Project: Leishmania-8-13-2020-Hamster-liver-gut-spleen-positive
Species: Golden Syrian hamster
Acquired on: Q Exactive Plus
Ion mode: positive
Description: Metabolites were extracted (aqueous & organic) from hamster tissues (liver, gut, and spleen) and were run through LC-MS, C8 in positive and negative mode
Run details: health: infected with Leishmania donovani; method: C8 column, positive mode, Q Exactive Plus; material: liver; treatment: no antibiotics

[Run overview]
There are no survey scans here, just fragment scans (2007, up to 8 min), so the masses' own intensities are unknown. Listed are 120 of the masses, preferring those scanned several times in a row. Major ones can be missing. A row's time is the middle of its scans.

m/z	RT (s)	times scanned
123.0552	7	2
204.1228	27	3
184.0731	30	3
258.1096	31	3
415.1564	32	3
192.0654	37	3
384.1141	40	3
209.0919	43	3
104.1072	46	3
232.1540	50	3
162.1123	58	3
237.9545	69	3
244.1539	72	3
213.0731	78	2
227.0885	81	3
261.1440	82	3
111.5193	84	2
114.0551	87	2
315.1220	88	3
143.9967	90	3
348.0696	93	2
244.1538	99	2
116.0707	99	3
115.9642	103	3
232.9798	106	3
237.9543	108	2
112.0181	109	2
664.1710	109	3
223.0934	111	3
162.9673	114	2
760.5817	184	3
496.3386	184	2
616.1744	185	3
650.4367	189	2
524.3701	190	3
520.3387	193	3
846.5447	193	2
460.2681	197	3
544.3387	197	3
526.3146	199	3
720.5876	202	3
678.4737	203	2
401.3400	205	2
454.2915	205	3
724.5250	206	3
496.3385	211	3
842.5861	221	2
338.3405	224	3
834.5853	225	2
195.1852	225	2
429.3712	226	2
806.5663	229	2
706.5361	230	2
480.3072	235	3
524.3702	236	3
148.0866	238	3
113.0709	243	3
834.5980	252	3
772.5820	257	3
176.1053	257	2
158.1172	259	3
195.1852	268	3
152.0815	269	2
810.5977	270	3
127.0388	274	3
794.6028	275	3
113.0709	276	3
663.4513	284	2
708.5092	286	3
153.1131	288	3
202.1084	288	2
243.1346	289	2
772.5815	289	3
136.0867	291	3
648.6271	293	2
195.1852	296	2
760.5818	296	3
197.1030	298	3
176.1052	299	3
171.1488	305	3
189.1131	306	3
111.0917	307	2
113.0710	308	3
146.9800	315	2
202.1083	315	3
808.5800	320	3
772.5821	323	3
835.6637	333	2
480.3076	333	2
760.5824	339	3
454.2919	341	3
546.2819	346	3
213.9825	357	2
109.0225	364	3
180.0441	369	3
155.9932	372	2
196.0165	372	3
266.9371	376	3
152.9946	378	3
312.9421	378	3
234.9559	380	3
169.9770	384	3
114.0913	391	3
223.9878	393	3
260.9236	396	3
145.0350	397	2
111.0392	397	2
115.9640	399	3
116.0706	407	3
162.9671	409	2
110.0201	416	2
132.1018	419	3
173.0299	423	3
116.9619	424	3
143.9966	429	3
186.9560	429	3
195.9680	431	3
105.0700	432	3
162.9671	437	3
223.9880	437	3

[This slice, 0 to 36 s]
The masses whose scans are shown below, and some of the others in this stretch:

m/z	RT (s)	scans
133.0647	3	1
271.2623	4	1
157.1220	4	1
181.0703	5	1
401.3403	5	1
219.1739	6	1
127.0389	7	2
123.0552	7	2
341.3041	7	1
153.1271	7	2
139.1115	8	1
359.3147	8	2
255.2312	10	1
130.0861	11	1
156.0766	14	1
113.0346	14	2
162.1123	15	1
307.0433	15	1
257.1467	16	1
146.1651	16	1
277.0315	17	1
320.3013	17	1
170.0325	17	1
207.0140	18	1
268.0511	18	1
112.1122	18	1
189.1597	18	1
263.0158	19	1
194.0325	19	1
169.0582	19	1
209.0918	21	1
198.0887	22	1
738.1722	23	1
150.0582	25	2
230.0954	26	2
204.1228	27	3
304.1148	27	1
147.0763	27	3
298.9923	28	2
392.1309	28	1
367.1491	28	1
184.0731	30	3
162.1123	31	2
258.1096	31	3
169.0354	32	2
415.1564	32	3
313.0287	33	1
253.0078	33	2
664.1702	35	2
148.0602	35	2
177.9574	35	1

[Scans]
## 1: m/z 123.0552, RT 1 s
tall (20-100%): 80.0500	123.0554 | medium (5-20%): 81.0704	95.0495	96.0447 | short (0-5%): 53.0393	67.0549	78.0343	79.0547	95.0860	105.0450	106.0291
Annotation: [M+H]+ of C6H6N2O; best candidate, uncertain: Nicotinamide, NC(=O)c1cccnc1. (p = 0.61).
Peaks: 53.0393 C4H5+ (C2H2N2O lost) | 67.0549 C5H7+ (CN2O lost) | 78.0343 C5H4N+ (CH3NO lost) | 80.0500 C5H6N+ (HNCO lost) | 96.0447 C5H6NO+ (HCN lost) | 105.0450 C6H5N2+ (H2O lost) | 106.0291 C6H4NO+ (NH3 lost) | 123.0554 C6H7N2O+ precursor
Structure candidates for C6H6N2O [M+H]+, most likely first: Nicotinamide, NC(=O)c1cccnc1 (0.61) | not listed (0.39)

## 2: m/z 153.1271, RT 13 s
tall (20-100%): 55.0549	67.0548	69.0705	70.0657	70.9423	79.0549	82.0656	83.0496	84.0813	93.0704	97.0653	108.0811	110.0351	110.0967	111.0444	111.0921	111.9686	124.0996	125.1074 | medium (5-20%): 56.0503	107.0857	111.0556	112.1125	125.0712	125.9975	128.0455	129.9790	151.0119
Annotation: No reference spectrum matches. No confident formula. Losses from the precursor: C2H6O to 107.0857, C4H8 to 97.0653. Small ions: 125.1074 C7H13N2+, 112.1125 C7H14N+, 111.0921 C6H11N2+, 110.0967 C7H12N+, 108.0811 C7H10N+, 107.0857 C8H11+, 97.0653 C6H9O+, 93.0704 C7H9+, 84.0813 C5H10N+, 83.0496 C5H7O+, 82.0656 C5H8N+, 79.0549 C6H7+, 69.0705 C5H9+, 67.0548 C5H7+, 55.0549 C4H7+. Possible markers: 84.0813 (lysine or pipecolate immonium).

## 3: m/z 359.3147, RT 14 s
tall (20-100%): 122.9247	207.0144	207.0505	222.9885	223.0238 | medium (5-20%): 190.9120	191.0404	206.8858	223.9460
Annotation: The ion is C21H43O4+. This scan alone may not settle the call. Much of the strong signal is not assigned to this ion.

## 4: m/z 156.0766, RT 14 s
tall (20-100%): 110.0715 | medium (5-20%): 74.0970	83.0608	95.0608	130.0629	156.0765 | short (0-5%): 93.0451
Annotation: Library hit: histidine; C6H9N3O2; [M+H]+; NC(Cc1cnc[nH]1)C(=O)O. No standard was run, so an isomer is possible.
Peaks: 83.0608 C4H7N2+ (piece *Cc1cnc[nH]1) | 93.0451 C5H5N2+ (CH5NO2 lost) | 95.0608 C5H7N2+ (CH3NO2 lost) | 110.0715 C5H8N3+ histidine immonium | 156.0765 C6H10N3O2+ precursor

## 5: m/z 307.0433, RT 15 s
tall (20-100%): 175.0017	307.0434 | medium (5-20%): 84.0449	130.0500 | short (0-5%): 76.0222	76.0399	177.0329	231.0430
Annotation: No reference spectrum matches. No confident formula. Losses from the precursor: C5H8O4 to 175.0017. Small ions: 130.0500 C5H8NO3+, 84.0449 C4H6NO+, 76.0399 C2H6NO2+. Possible markers: 84.0449 (glutamate or glutamine fragment).

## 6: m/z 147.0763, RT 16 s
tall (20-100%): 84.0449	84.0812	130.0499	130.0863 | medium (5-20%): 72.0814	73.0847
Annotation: [M+H]+ of C5H10N2O3, probably Glutamine, NC(=O)CCC(N)C(=O)O.

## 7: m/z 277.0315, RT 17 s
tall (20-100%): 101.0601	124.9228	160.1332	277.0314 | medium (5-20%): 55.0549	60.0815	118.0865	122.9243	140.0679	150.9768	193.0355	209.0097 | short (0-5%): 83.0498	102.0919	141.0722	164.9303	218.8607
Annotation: Reads as inorganic or metal-containing ion. This scan alone may not settle the call. (p = 0.78)

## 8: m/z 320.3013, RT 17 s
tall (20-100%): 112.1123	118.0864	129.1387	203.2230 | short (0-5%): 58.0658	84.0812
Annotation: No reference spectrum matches. No confident formula. Small ions: 129.1387 C7H17N2+, 118.0864 C5H12NO2+, 112.1123 C7H14N+.

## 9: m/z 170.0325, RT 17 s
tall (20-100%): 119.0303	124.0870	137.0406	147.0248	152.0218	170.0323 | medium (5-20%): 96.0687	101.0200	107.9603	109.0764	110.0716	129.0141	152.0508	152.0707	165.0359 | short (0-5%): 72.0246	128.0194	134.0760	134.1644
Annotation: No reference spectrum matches. No confident formula. Losses from the precursor: H2O to 152.0218.

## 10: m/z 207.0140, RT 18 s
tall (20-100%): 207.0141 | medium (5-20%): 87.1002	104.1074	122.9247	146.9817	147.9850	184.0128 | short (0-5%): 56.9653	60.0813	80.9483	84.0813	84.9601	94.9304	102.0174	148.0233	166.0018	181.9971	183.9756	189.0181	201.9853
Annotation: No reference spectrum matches. No confident formula.

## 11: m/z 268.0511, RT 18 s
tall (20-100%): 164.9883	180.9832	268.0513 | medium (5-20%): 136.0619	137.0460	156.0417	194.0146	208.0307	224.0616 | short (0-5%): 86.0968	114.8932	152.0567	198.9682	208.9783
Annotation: [M+K]+ of C9H15N3O2S, probably Ergothioneine, C[N+](C)(C)C(Cc1cnc([S-])[nH]1)C(=O)O. This ion alone may not settle the call. (p = 0.72).
Peaks: 86.0968 C5H12N+ | 156.0417 C5H11KNO2+ (piece *C(C(=O)O)[N+](C)(C)C) | 164.9883 C5H6KN2S+ | 180.9832 C5H6KN2OS+ (C4H9NO lost) | 194.0146 C6H9KN3S+ (C3H6O2 lost) | 208.0307 C7H11KN3S+ (C2H4O2 lost) | 208.9783 C6H6KN2O2S+ (piece *C(Cc1cnc([S-])[nH]1)C(=O)O) | 224.0616 C8H15KN3S+ (CO2 lost) | 268.0513 C9H15KN3O2S+ precursor

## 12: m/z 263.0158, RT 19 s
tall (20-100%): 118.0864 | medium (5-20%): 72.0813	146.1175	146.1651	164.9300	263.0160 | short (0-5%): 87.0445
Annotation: Reads as inorganic or metal-containing ion. This scan alone may not settle the call. (p = 0.78)

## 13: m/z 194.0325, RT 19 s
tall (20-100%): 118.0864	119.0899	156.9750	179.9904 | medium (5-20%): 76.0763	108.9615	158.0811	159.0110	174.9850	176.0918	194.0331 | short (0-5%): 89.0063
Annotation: Elutes with scan 4, and the two masses fit one molecule, C6H9N3O2, as [M+H]+ there and [M+K]+ here. That would make the ion C6H9KN3O2+.

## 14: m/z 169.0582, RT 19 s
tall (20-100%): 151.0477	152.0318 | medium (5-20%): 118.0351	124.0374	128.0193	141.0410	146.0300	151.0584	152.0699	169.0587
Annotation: [M+Na]+ of C5H10N2O3, probably Glutamine, NC(=O)CCC(N)C(=O)O. (p = 0.87). Class: Carboxylic acids and derivatives.
Peaks: 124.0374 C4H7NNaO2+ (CH3NO lost) | 151.0477 C5H8N2NaO2+ (H2O lost) | 152.0318 C5H7NNaO3+ (NH3 lost) | 169.0587 C5H10N2NaO3+ precursor
Structure candidates for C5H10N2O3 [M+Na]+, most likely first: Glutamine, NC(=O)CCC(N)C(=O)O (0.87) | not listed (0.13)

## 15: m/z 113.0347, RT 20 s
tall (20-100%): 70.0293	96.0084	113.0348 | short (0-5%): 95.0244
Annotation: [M+H]+ of C4H4N2O2, probably Uracil, O=c1cc[nH]c(=O)[nH]1. (p = 0.82).
Peaks: 70.0293 C3H4NO+ (HNCO lost) | 95.0244 C4H3N2O+ (H2O lost) | 96.0084 C4H2NO2+ (NH3 lost) | 113.0348 C4H5N2O2+ precursor
Structure candidates for C4H4N2O2 [M+H]+, most likely first: Uracil, O=c1cc[nH]c(=O)[nH]1 (0.82) | not listed (0.18)

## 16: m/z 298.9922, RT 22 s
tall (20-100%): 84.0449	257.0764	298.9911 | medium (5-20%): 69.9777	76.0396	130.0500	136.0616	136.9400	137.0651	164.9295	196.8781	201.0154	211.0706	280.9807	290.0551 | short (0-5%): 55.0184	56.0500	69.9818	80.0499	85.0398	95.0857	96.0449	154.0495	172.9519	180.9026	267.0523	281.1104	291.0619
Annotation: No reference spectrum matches. No confident formula. Losses from the precursor: H3PO4 to 201.0154, C6H10O5 to 136.9400. Small ions: 96.0449 C5H6NO+, 95.0857 C7H11+, 85.0398 C3H5N2O+, 84.0449 C4H6NO+, 80.0499 C5H6N+, 76.0396 C2H6NO2+, 56.0500 C3H6N+, 55.0184 C3H3O+. Possible markers: 84.0449 (glutamate or glutamine fragment).

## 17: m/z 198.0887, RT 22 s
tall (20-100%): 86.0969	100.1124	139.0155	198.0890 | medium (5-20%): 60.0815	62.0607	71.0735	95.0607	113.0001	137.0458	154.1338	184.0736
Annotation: The ion is C6H17NO4P+. This scan alone may not settle the call. (p = 0.98).
Peaks: 60.0815 C3H10N+ | 62.0607 C2H8NO+ | 86.0969 C5H12N+ | 100.1124 C6H14N+ (H3PO4 lost) | 113.0001 CH6O4P+ (C5H11N lost) | 139.0155 C3H8O4P+ (C3H9N lost) | 184.0736 C5H15NO4P+ (CH2 lost) | 198.0890 C6H17NO4P+ precursor

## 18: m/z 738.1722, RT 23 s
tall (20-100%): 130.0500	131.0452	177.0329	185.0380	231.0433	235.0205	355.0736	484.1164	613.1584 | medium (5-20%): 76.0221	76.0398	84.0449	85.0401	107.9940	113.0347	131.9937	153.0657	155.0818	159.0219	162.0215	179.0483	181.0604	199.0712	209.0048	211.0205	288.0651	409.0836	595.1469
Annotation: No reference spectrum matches. No confident formula. Small ions: 155.0818 C7H11N2O2+, 130.0500 C5H8NO3+, 113.0347 C4H5N2O2+, 85.0401 C3H5N2O+, 84.0449 C4H6NO+, 76.0398 C2H6NO2+.

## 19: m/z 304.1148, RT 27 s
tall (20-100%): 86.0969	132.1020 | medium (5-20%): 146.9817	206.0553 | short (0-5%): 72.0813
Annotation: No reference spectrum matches. Tentative formulas, best first: C14H19NNaO5+ 0.13. Small ions: 86.0969 C5H12N+. Possible markers: 86.0969 (leucine or isoleucine immonium).

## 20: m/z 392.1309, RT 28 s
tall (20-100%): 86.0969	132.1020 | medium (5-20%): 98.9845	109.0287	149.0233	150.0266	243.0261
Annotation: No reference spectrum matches. Tentative formulas, best first: C17H23NNaO8+ 0.16. Small ions: 109.0287 C6H5O2+, 86.0969 C5H12N+. Possible markers: 86.0969 (leucine or isoleucine immonium).

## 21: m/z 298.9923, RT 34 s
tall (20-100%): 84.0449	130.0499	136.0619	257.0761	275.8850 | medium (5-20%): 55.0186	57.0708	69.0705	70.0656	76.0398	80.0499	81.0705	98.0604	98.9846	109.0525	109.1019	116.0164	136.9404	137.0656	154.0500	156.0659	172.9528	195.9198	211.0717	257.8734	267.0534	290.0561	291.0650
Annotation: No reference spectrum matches. No confident formula. Losses from the precursor: C6H10O5 to 136.9404. Small ions: 98.0604 C5H8NO+, 84.0449 C4H6NO+, 81.0705 C6H9+, 80.0499 C5H6N+, 76.0398 C2H6NO2+, 70.0656 C4H8N+, 69.0705 C5H9+, 57.0708 C4H9+, 55.0186 C3H3O+. Possible markers: 84.0449 (glutamate or glutamine fragment).

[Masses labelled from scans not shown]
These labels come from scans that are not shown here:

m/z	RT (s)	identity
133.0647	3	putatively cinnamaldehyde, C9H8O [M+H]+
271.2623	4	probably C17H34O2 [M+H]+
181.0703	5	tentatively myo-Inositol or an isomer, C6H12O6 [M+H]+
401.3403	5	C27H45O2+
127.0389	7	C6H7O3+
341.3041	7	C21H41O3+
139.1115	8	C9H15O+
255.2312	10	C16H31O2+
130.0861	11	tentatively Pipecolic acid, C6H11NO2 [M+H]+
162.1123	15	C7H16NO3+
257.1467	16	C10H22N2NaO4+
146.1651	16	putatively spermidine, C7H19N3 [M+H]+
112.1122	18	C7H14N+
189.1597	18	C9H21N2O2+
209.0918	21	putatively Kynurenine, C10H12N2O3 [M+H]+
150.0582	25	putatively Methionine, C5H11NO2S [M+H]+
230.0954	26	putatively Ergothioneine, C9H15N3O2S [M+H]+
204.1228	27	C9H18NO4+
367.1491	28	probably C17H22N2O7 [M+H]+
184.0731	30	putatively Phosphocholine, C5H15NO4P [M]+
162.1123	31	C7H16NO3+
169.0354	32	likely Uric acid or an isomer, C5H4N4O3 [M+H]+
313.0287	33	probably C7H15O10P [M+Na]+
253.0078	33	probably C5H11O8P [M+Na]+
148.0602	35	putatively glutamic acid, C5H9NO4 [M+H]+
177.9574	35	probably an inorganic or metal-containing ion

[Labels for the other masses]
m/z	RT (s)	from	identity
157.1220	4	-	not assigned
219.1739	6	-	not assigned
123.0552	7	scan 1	tentatively Nicotinamide, C6H6N2O [M+H]+
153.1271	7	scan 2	not assigned
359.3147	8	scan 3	probably C21H43O4+ (the spectrum may be mixed)
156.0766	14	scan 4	putatively histidine, C6H9N3O2 [M+H]+
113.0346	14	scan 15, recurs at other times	likely Uracil, C4H4N2O2 [M+H]+ (perhaps background, or a peak's tail)
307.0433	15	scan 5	not assigned
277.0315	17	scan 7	probably an inorganic or metal-containing ion
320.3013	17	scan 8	not assigned
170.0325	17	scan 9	not assigned
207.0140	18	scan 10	not assigned
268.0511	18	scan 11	likely Ergothioneine, C9H15N3O2S [M+K]+
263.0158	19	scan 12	probably an inorganic or metal-containing ion
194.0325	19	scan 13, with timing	probably [M+K]+ of the molecule that gives 156.0766 (putatively histidine)
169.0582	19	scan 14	likely Glutamine, C5H10N2O3 [M+Na]+
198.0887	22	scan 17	probably C6H17NO4P+
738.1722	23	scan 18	not assigned
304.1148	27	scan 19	not assigned
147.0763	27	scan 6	likely Glutamine, C5H10N2O3 [M+H]+
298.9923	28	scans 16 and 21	not assigned
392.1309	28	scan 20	not assigned
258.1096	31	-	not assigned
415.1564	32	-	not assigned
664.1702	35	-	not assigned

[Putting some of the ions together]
- At 14 s, 2 masses probably come from one molecule, putatively histidine (C6H9N3O2): 156.0766 [M+H]+ and 194.0325 [M+K]+.